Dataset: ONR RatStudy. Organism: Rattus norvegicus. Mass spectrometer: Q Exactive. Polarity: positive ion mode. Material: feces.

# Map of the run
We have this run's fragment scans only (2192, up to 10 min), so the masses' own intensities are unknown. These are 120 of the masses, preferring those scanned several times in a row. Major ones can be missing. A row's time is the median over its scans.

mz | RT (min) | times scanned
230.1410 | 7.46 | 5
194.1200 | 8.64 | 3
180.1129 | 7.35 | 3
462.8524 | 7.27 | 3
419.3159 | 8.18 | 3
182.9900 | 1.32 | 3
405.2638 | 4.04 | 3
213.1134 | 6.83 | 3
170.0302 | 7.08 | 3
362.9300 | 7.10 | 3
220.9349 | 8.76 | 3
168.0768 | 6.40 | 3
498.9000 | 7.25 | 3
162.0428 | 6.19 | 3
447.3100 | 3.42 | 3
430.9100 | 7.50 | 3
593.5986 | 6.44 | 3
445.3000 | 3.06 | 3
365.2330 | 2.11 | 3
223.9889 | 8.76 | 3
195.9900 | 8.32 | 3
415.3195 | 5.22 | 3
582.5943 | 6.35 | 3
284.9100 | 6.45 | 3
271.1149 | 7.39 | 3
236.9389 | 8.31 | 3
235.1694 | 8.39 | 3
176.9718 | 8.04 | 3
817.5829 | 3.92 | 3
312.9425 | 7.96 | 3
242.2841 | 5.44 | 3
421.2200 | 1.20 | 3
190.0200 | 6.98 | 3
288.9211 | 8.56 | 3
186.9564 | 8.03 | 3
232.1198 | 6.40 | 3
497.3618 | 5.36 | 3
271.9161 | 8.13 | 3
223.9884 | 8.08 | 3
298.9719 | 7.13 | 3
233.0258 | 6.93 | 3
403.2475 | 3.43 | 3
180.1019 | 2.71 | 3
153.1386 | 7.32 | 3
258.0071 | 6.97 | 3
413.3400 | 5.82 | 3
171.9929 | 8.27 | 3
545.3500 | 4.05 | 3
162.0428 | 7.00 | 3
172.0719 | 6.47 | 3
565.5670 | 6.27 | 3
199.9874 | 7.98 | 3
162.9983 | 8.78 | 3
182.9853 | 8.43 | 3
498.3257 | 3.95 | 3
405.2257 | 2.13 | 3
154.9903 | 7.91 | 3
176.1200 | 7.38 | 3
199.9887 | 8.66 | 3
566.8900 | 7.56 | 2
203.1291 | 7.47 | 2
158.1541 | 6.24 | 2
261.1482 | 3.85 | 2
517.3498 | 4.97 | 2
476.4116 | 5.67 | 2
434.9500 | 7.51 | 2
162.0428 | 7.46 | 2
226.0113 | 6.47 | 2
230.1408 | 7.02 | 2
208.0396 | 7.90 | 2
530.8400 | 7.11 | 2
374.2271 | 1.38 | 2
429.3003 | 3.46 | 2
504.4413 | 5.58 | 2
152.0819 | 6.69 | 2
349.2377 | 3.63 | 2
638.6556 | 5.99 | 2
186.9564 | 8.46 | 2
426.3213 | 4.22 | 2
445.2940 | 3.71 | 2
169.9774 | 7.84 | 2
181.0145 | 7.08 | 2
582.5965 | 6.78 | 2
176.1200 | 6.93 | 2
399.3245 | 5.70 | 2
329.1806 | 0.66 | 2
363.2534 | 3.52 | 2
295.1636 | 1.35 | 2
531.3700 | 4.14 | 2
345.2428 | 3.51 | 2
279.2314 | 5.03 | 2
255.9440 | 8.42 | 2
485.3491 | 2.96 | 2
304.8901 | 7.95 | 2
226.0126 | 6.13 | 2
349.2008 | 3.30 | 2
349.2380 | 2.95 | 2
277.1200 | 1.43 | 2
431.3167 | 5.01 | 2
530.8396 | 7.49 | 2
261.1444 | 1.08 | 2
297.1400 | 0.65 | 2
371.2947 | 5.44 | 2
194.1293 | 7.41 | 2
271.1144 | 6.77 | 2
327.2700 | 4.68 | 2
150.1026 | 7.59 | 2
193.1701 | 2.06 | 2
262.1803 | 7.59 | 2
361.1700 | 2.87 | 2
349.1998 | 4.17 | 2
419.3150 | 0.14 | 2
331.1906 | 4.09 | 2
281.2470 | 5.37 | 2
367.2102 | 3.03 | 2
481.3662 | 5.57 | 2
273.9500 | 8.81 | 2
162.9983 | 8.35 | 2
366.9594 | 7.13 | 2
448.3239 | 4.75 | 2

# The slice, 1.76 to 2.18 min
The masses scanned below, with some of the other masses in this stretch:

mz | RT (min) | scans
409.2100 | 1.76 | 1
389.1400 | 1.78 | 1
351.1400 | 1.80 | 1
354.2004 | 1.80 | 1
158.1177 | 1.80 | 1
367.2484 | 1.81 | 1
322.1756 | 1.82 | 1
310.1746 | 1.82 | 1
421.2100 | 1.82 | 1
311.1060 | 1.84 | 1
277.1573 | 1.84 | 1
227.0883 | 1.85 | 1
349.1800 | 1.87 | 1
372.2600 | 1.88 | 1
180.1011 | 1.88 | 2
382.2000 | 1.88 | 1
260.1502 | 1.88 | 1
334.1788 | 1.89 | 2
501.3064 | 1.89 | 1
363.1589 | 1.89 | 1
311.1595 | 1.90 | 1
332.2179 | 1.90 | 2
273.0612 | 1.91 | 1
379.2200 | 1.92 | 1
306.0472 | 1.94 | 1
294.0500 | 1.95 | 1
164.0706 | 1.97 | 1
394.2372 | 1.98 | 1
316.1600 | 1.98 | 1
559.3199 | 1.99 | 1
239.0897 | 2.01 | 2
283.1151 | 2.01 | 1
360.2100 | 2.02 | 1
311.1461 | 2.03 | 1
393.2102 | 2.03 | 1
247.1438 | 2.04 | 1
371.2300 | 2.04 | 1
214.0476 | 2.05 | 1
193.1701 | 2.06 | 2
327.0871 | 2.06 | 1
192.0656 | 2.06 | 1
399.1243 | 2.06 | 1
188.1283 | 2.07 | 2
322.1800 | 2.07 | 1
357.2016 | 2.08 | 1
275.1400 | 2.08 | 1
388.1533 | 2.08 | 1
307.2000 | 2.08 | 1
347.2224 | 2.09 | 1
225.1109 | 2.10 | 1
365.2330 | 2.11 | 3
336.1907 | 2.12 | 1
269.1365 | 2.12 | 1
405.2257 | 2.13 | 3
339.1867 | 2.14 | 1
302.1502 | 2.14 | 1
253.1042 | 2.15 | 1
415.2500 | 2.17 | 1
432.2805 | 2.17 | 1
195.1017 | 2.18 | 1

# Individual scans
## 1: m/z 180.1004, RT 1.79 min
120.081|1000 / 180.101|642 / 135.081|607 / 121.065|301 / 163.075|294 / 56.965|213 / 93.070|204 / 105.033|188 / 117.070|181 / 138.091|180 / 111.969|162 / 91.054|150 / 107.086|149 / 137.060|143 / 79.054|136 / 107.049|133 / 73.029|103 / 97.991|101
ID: Best ion formula, uncertain: C10H14NO2+. Possibly formed in the source. Confidence 0.84.
Fragment ions:
  m/z 73.029 C3H5O2+
  m/z 79.054 C6H7+
  m/z 91.054 C7H7+ (loss of C3H7NO2)
  m/z 93.070 C7H9+ (loss of C3H5NO2)
  m/z 105.033 C7H5O+ (loss of C3H9NO)
  m/z 107.049 C7H7O+ (loss of C3H7NO)
  m/z 107.086 C8H11+ (loss of C2H3NO2)
  m/z 117.070 C9H9+ (loss of CH5NO2)
  m/z 120.081 C8H10N+ (loss of C2H4O2)
  m/z 121.065 C8H9O+ (loss of C2H5NO)
  m/z 135.081 C9H11O+ (loss of CH3NO)
  m/z 137.060 C8H9O2+ (loss of C2H5N)
  m/z 138.091 C8H12NO+ (loss of C2H2O)
  m/z 163.075 C10H11O2+ (loss of NH3)
  m/z 180.101 C10H14NO2+ precursor

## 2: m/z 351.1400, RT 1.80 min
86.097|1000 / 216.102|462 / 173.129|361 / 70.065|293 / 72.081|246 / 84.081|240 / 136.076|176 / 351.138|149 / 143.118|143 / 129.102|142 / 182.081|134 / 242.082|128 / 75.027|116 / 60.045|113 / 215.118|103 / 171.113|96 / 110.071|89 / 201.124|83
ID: Small ions: 86.097 C5H12N+, 84.081 C5H10N+, 72.081 C4H10N+, 70.065 C4H8N+, 60.045 C2H6NO+. Commonly read as 86.097 (leucine or isoleucine immonium), 84.081 (lysine or pipecolate immonium), 70.065 (proline immonium), though other structures fit. Formula: undetermined. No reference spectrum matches.

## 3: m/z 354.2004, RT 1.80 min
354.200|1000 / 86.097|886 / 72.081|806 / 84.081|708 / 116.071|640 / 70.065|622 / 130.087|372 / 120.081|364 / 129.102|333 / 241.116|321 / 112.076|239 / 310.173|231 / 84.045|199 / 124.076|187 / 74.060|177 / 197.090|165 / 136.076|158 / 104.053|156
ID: Likely formula C15H29N3O5 ([M+Na]+, ion C15H29N3NaO5+). Confidence 0.75.
Fragment ions:
  m/z 70.065 C4H8N+
  m/z 72.081 C4H10N+
  m/z 74.060 C3H8NO+
  m/z 84.045 C4H6NO+
  m/z 84.081 C5H10N+
  m/z 86.097 C5H12N+
  m/z 112.076 C6H10NO+
  m/z 116.071 C5H10NO2+
  m/z 120.081 C8H10N+
  m/z 124.076 C7H10NO+
  m/z 129.102 C6H13N2O+
  m/z 130.087 C6H12NO2+
  m/z 136.076 C8H10NO+
  m/z 197.090 C7H14N2NaO3+
  m/z 241.116 C9H18N2NaO4+
  m/z 310.173 C13H25N3NaO4+ (loss of C2H4O)
  m/z 354.200 C15H29N3NaO5+ precursor

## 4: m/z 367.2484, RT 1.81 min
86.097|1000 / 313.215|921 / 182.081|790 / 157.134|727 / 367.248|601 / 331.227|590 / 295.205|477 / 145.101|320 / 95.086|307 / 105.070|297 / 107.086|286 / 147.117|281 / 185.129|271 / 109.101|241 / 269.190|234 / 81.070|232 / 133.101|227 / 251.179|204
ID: Losses from the precursor: 2 H2O to 331.227, 3 H2O to 313.215. Small ions: 147.117 C11H15+, 145.101 C11H13+, 133.101 C10H13+, 109.101 C8H13+, 107.086 C8H11+, 105.070 C8H9+, 95.086 C7H11+, 86.097 C5H12N+, 81.070 C6H9+. Commonly read as 86.097 (leucine or isoleucine immonium), though other structures fit. Formula: undetermined. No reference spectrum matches.

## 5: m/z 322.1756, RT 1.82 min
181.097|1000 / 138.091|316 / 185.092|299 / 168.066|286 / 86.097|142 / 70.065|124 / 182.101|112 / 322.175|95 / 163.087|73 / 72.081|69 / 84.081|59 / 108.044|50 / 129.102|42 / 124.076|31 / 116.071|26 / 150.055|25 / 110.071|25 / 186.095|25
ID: Candidate ion formulas, none certain: C16H24N3O4+ 0.88. The first would be C16H23N3O4 as [M+H]+. Assuming C16H24N3O4+: fragments: 185.092 C8H13N2O3+, 181.097 C9H13N2O2+, 168.066 C8H10NO3+, 163.087 C9H11N2O+, 138.091 C8H12NO+, 129.102 C6H13N2O+, 108.044 C6H6NO+, 86.097 C5H12N+, 84.081 C5H10N+, 72.081 C4H10N+, 70.065 C4H8N+. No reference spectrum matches.

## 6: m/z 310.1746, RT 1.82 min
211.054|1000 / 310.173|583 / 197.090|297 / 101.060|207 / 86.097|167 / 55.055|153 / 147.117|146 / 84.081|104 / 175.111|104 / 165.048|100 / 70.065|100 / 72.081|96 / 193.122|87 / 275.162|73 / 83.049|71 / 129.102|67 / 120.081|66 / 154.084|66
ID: Likely formula C13H25N3O4 ([M+Na]+, ion C13H25N3NaO4+). A better scan would help confirm this. Confidence 0.85.
Fragment ions:
  m/z 55.055 C4H7+
  m/z 70.065 C4H8N+
  m/z 72.081 C4H10N+
  m/z 83.049 C5H7O+
  m/z 84.081 C5H10N+
  m/z 86.097 C5H12N+
  m/z 101.060 C5H9O2+
  m/z 120.081 C8H10N+
  m/z 129.102 C6H13N2O+
  m/z 147.117 C11H15+
  m/z 154.084 C6H13NNaO2+
  m/z 175.111 C12H15O+
  m/z 193.122 C12H17O2+
  m/z 197.090 C7H14N2NaO3+
  m/z 310.173 C13H25N3NaO4+ precursor

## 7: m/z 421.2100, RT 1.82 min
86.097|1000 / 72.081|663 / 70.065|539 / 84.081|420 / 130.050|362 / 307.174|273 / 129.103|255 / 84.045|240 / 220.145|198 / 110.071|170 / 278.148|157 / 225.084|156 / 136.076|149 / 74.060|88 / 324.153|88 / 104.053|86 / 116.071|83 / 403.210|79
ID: Small ions: 130.050 C5H8NO3+, 116.071 C5H10NO2+, 86.097 C5H12N+, 84.081 C5H10N+, 84.045 C4H6NO+, 74.060 C3H8NO+, 72.081 C4H10N+, 70.065 C4H8N+. Commonly read as 86.097 (leucine or isoleucine immonium), 84.081 (lysine or pipecolate immonium), 84.045 (glutamate or glutamine fragment), though other structures fit. Formula: undetermined. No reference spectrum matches.

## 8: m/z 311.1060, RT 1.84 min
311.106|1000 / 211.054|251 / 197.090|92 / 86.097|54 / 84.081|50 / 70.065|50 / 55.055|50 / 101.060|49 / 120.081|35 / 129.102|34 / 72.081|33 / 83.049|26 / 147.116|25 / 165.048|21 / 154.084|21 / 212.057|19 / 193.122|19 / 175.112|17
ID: Small ions: 147.116 C11H15+, 120.081 C8H10N+, 86.097 C5H12N+, 84.081 C5H10N+, 72.081 C4H10N+, 70.065 C4H8N+, 55.055 C4H7+. Commonly read as 86.097 (leucine or isoleucine immonium), 84.081 (lysine or pipecolate immonium), 70.065 (proline immonium), though other structures fit. Formula: undetermined. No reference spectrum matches.

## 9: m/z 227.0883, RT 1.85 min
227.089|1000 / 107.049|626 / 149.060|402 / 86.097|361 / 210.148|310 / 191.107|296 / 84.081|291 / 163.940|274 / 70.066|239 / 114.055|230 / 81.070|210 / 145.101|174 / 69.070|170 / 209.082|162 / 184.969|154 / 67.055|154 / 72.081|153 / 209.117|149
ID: Small ions: 81.070 C6H9+, 69.070 C5H9+, 67.055 C5H7+. Formula: undetermined. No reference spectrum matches.

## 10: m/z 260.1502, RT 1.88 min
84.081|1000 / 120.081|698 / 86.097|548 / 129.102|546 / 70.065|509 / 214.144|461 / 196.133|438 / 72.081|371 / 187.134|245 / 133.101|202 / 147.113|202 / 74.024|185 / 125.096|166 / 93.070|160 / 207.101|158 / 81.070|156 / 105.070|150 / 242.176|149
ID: Best ion formula, uncertain: C12H22NO5+. Confidence 0.55.
Fragment ions:
  m/z 70.065 C4H8N+
  m/z 72.081 C4H10N+
  m/z 74.024 C2H4NO2+
  m/z 81.070 C6H9+
  m/z 84.081 C5H10N+
  m/z 86.097 C5H12N+
  m/z 93.070 C7H9+
  m/z 105.070 C8H9+
  m/z 120.081 C8H10N+
  m/z 125.096 C8H13O+
  m/z 133.101 C10H13+
  m/z 187.134 C10H19O3+ (loss of C2H3NO2)
  m/z 196.133 C11H18NO2+ (loss of CH2O2 + H2O)
  m/z 207.101 C12H15O3+ (loss of 2 H2O + NH3)
  m/z 214.144 C11H20NO3+ (loss of CH2O2)

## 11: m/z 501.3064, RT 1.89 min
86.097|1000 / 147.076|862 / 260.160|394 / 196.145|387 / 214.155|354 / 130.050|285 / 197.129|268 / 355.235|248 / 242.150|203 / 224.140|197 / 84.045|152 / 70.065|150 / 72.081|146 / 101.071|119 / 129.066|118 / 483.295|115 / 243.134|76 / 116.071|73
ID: Losses from the precursor: H2O to 483.295. Small ions: 130.050 C5H8NO3+, 116.071 C5H10NO2+, 101.071 C4H9N2O+, 86.097 C5H12N+, 84.045 C4H6NO+, 72.081 C4H10N+, 70.065 C4H8N+. Commonly read as 86.097 (leucine or isoleucine immonium), 84.045 (glutamate or glutamine fragment), though other structures fit. Candidate ion formulas, none certain: C27H41N4O5+ 0.29. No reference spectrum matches.

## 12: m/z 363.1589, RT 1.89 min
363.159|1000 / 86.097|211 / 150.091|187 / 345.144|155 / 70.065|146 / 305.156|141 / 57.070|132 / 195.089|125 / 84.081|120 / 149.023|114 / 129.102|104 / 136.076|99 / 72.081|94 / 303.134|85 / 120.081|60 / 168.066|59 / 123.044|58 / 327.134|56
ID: Small ions: 120.081 C8H10N+, 86.097 C5H12N+, 84.081 C5H10N+, 72.081 C4H10N+, 70.065 C4H8N+, 57.070 C4H9+. Commonly read as 120.081 (phenylalanine immonium), 86.097 (leucine or isoleucine immonium), 84.081 (lysine or pipecolate immonium), though other structures fit. Formula: undetermined. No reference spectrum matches.

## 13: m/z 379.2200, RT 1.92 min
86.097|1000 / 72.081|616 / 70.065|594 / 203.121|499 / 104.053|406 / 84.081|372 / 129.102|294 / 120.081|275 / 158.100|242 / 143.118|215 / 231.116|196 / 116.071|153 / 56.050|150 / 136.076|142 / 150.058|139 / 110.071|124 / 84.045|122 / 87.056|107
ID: Small ions: 120.081 C8H10N+, 116.071 C5H10NO2+, 87.056 C3H7N2O+, 86.097 C5H12N+, 84.081 C5H10N+, 84.045 C4H6NO+, 72.081 C4H10N+, 70.065 C4H8N+, 56.050 C3H6N+. Commonly read as 120.081 (phenylalanine immonium), 86.097 (leucine or isoleucine immonium), 84.081 (lysine or pipecolate immonium), though other structures fit. Formula: undetermined. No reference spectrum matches.

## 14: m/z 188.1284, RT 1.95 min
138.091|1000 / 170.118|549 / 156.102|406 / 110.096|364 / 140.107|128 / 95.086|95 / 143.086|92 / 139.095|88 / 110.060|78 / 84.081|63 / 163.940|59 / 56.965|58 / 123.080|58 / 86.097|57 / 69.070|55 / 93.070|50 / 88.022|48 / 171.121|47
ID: Likely formula C9H17NO3 ([M+H]+, ion C9H18NO3+). Confidence 0.90.
Fragment ions:
  m/z 69.070 C5H9+
  m/z 84.081 C5H10N+
  m/z 86.097 C5H12N+
  m/z 93.070 C7H9+
  m/z 95.086 C7H11+ (loss of C2H7NO3)
  m/z 110.060 C6H8NO+
  m/z 110.096 C7H12N+ (loss of C2H6O3)
  m/z 123.080 C8H11O+
  m/z 138.091 C8H12NO+
  m/z 140.107 C8H14NO+ (loss of CH4O2)
  m/z 156.102 C8H14NO2+ (loss of CH4O)
  m/z 170.118 C9H16NO2+ (loss of H2O)

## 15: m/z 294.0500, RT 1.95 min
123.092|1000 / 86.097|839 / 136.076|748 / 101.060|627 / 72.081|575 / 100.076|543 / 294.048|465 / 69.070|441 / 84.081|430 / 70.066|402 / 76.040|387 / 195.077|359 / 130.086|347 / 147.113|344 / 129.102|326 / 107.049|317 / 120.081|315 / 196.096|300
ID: Small ions: 86.097 C5H12N+, 84.081 C5H10N+, 76.040 C2H6NO2+, 72.081 C4H10N+, 70.066 C4H8N+, 69.070 C5H9+. Commonly read as 86.097 (leucine or isoleucine immonium), 84.081 (lysine or pipecolate immonium), 70.066 (proline immonium), though other structures fit. Formula: undetermined. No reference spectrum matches.

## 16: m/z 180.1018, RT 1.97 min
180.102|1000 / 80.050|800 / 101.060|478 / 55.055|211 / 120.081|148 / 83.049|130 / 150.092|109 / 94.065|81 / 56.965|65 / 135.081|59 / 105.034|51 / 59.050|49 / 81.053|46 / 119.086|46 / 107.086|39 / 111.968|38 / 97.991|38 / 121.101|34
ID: Ion formula C10H14NO2+; adduct and structure open. Confidence 0.99.
Ranked candidates for C10H14NO2 [M]+:
  16% carboxybutylpyridinium, O=C(O)CCCC[n+]1ccccc1
  84% none of these
Fragment ions:
  m/z 55.055 C4H7+
  m/z 59.050 C3H7O+
  m/z 80.050 C5H6N+
  m/z 83.049 C5H7O+ (loss of C5H7NO)
  m/z 94.065 C6H8N+ (loss of C4H6O2)
  m/z 101.060 C5H9O2+ (loss of C5H5N)
  m/z 105.034 C7H5O+ (loss of C3H9NO)
  m/z 107.086 C8H11+ (loss of C2H3NO2)
  m/z 119.086 C9H11+ (loss of CH3NO2)
  m/z 120.081 C8H10N+ (loss of C2H4O2)
  m/z 121.101 C9H13+ (loss of CHNO2)
  m/z 135.081 C9H11O+ (loss of CH3NO)
  m/z 150.092 C9H12NO+ (loss of CH2O)
  m/z 180.102 C10H14NO2+ precursor

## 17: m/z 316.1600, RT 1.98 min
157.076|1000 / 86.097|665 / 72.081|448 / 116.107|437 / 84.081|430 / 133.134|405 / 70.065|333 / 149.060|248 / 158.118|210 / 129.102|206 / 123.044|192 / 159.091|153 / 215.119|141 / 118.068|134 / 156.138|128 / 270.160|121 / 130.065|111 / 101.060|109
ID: Small ions: 159.091 C10H11N2+, 157.076 C10H9N2+, 133.134 C6H17N2O+, 86.097 C5H12N+, 84.081 C5H10N+, 72.081 C4H10N+, 70.065 C4H8N+. Commonly read as 159.091 (tryptophan immonium), 86.097 (leucine or isoleucine immonium), 84.081 (lysine or pipecolate immonium), though other structures fit. Formula: undetermined. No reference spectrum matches.

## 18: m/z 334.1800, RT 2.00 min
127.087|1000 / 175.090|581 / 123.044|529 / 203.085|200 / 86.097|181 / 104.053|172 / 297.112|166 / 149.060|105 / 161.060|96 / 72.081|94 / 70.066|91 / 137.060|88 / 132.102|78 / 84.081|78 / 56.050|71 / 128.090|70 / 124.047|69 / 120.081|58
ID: Likely formula C14H27N3O4S ([M+H]+, ion C14H28N3O4S+). Confidence 0.96.
Ranked candidates for C14H27N3O4S [M+H]+:
  25% Ala-Met-Ile, CCC(C)C(NC(=O)C(CCSC)NC(=O)C(C)N)C(=O)O
  75% none of these
Fragment ions:
  m/z 56.050 C3H6N+
  m/z 70.066 C4H8N+
  m/z 72.081 C4H10N+
  m/z 84.081 C5H10N+
  m/z 86.097 C5H12N+
  m/z 104.053 C4H10NS+
  m/z 120.081 C8H10N+
  m/z 123.044 C7H7O2+
  m/z 127.087 C6H11N2O+
  m/z 132.102 C6H14NO2+
  m/z 137.060 C8H9O2+
  m/z 149.060 C9H9O2+
  m/z 161.060 C10H9O2+
  m/z 175.090 C7H15N2OS+
  m/z 203.085 C8H15N2O2S+

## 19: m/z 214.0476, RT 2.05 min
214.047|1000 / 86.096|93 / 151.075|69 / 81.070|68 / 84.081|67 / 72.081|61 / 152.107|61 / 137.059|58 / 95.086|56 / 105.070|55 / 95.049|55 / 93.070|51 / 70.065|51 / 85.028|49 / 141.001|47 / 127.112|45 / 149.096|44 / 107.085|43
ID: Best ion formula, uncertain: C10H9NNaO3+.

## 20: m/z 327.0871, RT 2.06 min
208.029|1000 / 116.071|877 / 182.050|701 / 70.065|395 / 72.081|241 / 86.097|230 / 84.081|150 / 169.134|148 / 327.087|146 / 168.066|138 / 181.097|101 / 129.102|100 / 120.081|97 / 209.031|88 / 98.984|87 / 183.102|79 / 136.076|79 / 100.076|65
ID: [M+H]+ of C11H14N6O4S; best candidate, uncertain: CSc1nc(NC(=O)NC(C(=O)O)C(C)O)c2[nH]cnc2n1. Confidence 0.50.
Ranked candidates for C11H14N6O4S [M+H]+:
  50% CSc1nc(NC(=O)NC(C(=O)O)C(C)O)c2[nH]cnc2n1
  50% none of these
Fragment ions:
  m/z 70.065 C4H8N+
  m/z 72.081 C4H10N+
  m/z 84.081 C5H10N+
  m/z 86.097 C5H12N+
  m/z 100.076 C5H10NO+
  m/z 116.071 C5H10NO2+
  m/z 120.081 C8H10N+
  m/z 136.076 C8H10NO+
  m/z 168.066 C8H10NO3+
  m/z 181.097 C9H13N2O2+
  m/z 182.050 C6H8N5S+
  m/z 208.029 C7H6N5OS+
  m/z 327.087 C11H15N6O4S+ precursor

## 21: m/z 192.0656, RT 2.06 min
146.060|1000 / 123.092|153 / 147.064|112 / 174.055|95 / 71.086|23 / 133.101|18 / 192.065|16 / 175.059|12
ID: Likely (2-oxo-2,3-dihydro-1H-indol-3-yl)acetic acid, O=C(O)CC1C(O)=Nc2ccccc21 (C10H9NO3, [M+H]+). Confidence 0.76.
Ranked candidates for C10H9NO3 [M+H]+:
  76% (2-oxo-2,3-dihydro-1H-indol-3-yl)acetic acid, O=C(O)CC1C(O)=Nc2ccccc21
  3% 4-hydroxy-1,2-dihydroquinoline-2-carboxylic acid, O=C(O)C1C=C(O)c2ccccc2N1
  21% none of these
Fragment ions:
  m/z 146.060 C9H8NO+ (loss of CH2O2)
  m/z 174.055 C10H8NO2+ (loss of H2O)
  m/z 192.065 C10H10NO3+ precursor

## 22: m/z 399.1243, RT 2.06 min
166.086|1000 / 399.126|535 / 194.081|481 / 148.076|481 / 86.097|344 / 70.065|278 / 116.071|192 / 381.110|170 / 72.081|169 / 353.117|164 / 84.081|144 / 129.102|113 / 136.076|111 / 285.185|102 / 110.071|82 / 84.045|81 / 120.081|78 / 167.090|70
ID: Best ion formula, uncertain: C17H20N4NaO6+. Another ion of the same compound would help confirm this. Confidence 0.52.
Fragment ions:
  m/z 70.065 C4H8N+
  m/z 72.081 C4H10N+
  m/z 84.045 C4H6NO+
  m/z 84.081 C5H10N+
  m/z 86.097 C5H12N+
  m/z 110.071 C5H8N3+
  m/z 116.071 C5H10NO2+
  m/z 120.081 C8H10N+
  m/z 129.102 C6H13N2O+
  m/z 136.076 C8H10NO+
  m/z 148.076 C9H10NO+
  m/z 166.086 C9H12NO2+
  m/z 194.081 C10H12NO3+
  m/z 399.126 C17H20N4NaO6+ precursor

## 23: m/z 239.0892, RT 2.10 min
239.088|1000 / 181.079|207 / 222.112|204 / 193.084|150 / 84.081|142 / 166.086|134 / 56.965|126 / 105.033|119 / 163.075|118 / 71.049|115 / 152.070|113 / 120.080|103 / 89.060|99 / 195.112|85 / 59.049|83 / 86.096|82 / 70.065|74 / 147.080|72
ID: Losses from the precursor: CH2O2 to 193.084. Small ions: 120.080 C8H10N+, 89.060 C4H9O2+, 86.096 C5H12N+, 84.081 C5H10N+, 70.065 C4H8N+, 59.049 C3H7O+. Commonly read as 120.080 (phenylalanine immonium), 89.060 (polyethylene glycol unit), 86.096 (leucine or isoleucine immonium), though other structures fit. Formula: undetermined. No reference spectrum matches.

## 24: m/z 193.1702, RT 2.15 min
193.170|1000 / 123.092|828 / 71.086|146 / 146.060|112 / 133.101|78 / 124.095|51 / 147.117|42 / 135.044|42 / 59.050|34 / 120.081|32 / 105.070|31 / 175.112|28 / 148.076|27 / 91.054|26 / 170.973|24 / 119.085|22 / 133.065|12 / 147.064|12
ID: Ion formula C12H21N2+; adduct and structure open. Confidence 0.98.
Fragment ions:
  m/z 71.086 C5H11+
  m/z 123.092 C7H11N2+ (loss of C5H10)
  m/z 133.101 C10H13+ (loss of C2H8N2)
  m/z 147.117 C11H15+ (loss of CH6N2)
  m/z 193.170 C12H21N2+ precursor

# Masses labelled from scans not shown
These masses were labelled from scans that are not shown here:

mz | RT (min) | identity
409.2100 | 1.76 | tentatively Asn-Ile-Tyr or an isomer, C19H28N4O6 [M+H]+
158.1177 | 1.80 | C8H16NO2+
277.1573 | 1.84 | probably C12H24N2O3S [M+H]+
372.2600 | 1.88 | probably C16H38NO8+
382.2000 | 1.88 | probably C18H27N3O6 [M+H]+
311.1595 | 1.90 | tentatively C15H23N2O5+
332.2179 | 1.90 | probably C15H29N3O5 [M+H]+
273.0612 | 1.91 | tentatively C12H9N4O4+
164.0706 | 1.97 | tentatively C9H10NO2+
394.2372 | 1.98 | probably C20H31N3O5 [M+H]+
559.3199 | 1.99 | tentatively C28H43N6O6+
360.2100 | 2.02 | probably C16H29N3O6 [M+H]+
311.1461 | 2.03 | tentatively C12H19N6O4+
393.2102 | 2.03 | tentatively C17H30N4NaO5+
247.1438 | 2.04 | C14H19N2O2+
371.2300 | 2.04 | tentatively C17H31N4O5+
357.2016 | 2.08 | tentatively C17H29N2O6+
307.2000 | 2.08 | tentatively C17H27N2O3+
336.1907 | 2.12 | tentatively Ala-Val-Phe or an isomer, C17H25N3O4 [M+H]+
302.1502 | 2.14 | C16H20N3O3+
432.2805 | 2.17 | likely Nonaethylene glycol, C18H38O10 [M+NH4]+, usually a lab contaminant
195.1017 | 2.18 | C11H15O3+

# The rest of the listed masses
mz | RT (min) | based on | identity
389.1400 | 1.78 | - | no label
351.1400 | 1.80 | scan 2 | no label
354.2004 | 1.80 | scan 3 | probably C15H29N3O5 [M+Na]+
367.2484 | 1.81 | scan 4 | no label
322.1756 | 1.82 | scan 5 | no label
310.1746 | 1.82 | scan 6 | probably C13H25N3O4 [M+Na]+
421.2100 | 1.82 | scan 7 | no label
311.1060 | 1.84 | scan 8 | no label
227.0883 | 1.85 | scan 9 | no label
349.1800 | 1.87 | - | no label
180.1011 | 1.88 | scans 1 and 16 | tentatively C10H14NO2+
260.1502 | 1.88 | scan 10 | tentatively C12H22NO5+
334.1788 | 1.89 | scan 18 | probably C14H27N3O4S [M+H]+
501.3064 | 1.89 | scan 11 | no label
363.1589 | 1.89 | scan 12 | no label
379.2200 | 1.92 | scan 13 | no label
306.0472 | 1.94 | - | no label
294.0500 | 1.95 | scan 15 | no label
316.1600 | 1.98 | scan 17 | no label
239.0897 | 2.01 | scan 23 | no label
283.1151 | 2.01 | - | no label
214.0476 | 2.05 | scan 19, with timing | probably [M+Na]+ of the molecule that gives 192.0656 (likely (2-oxo-2,3-dihydro-1H-indol-3-yl)acetic acid)
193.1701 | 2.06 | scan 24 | C12H21N2+
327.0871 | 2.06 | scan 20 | tentatively CSc1nc(NC(=O)NC(C(=O)O)C(C)O)c2[nH]cnc2n1, C11H14N6O4S [M+H]+
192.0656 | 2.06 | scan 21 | likely (2-oxo-2,3-dihydro-1H-indol-3-yl)acetic acid, C10H9NO3 [M+H]+
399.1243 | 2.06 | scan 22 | tentatively C17H20N4NaO6+
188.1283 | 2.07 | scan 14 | probably C9H17NO3 [M+H]+
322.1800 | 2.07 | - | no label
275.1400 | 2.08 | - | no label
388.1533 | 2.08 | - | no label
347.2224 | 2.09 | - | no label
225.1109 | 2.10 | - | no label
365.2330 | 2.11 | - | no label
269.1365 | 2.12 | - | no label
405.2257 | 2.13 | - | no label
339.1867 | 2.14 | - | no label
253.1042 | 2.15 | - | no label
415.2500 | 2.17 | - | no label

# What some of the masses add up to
- At 2.06 min, 2 masses probably come from one molecule, likely (2-oxo-2,3-dihydro-1H-indol-3-yl)acetic acid (C10H9NO3): 192.0656 [M+H]+ and 214.0476 [M+Na]+.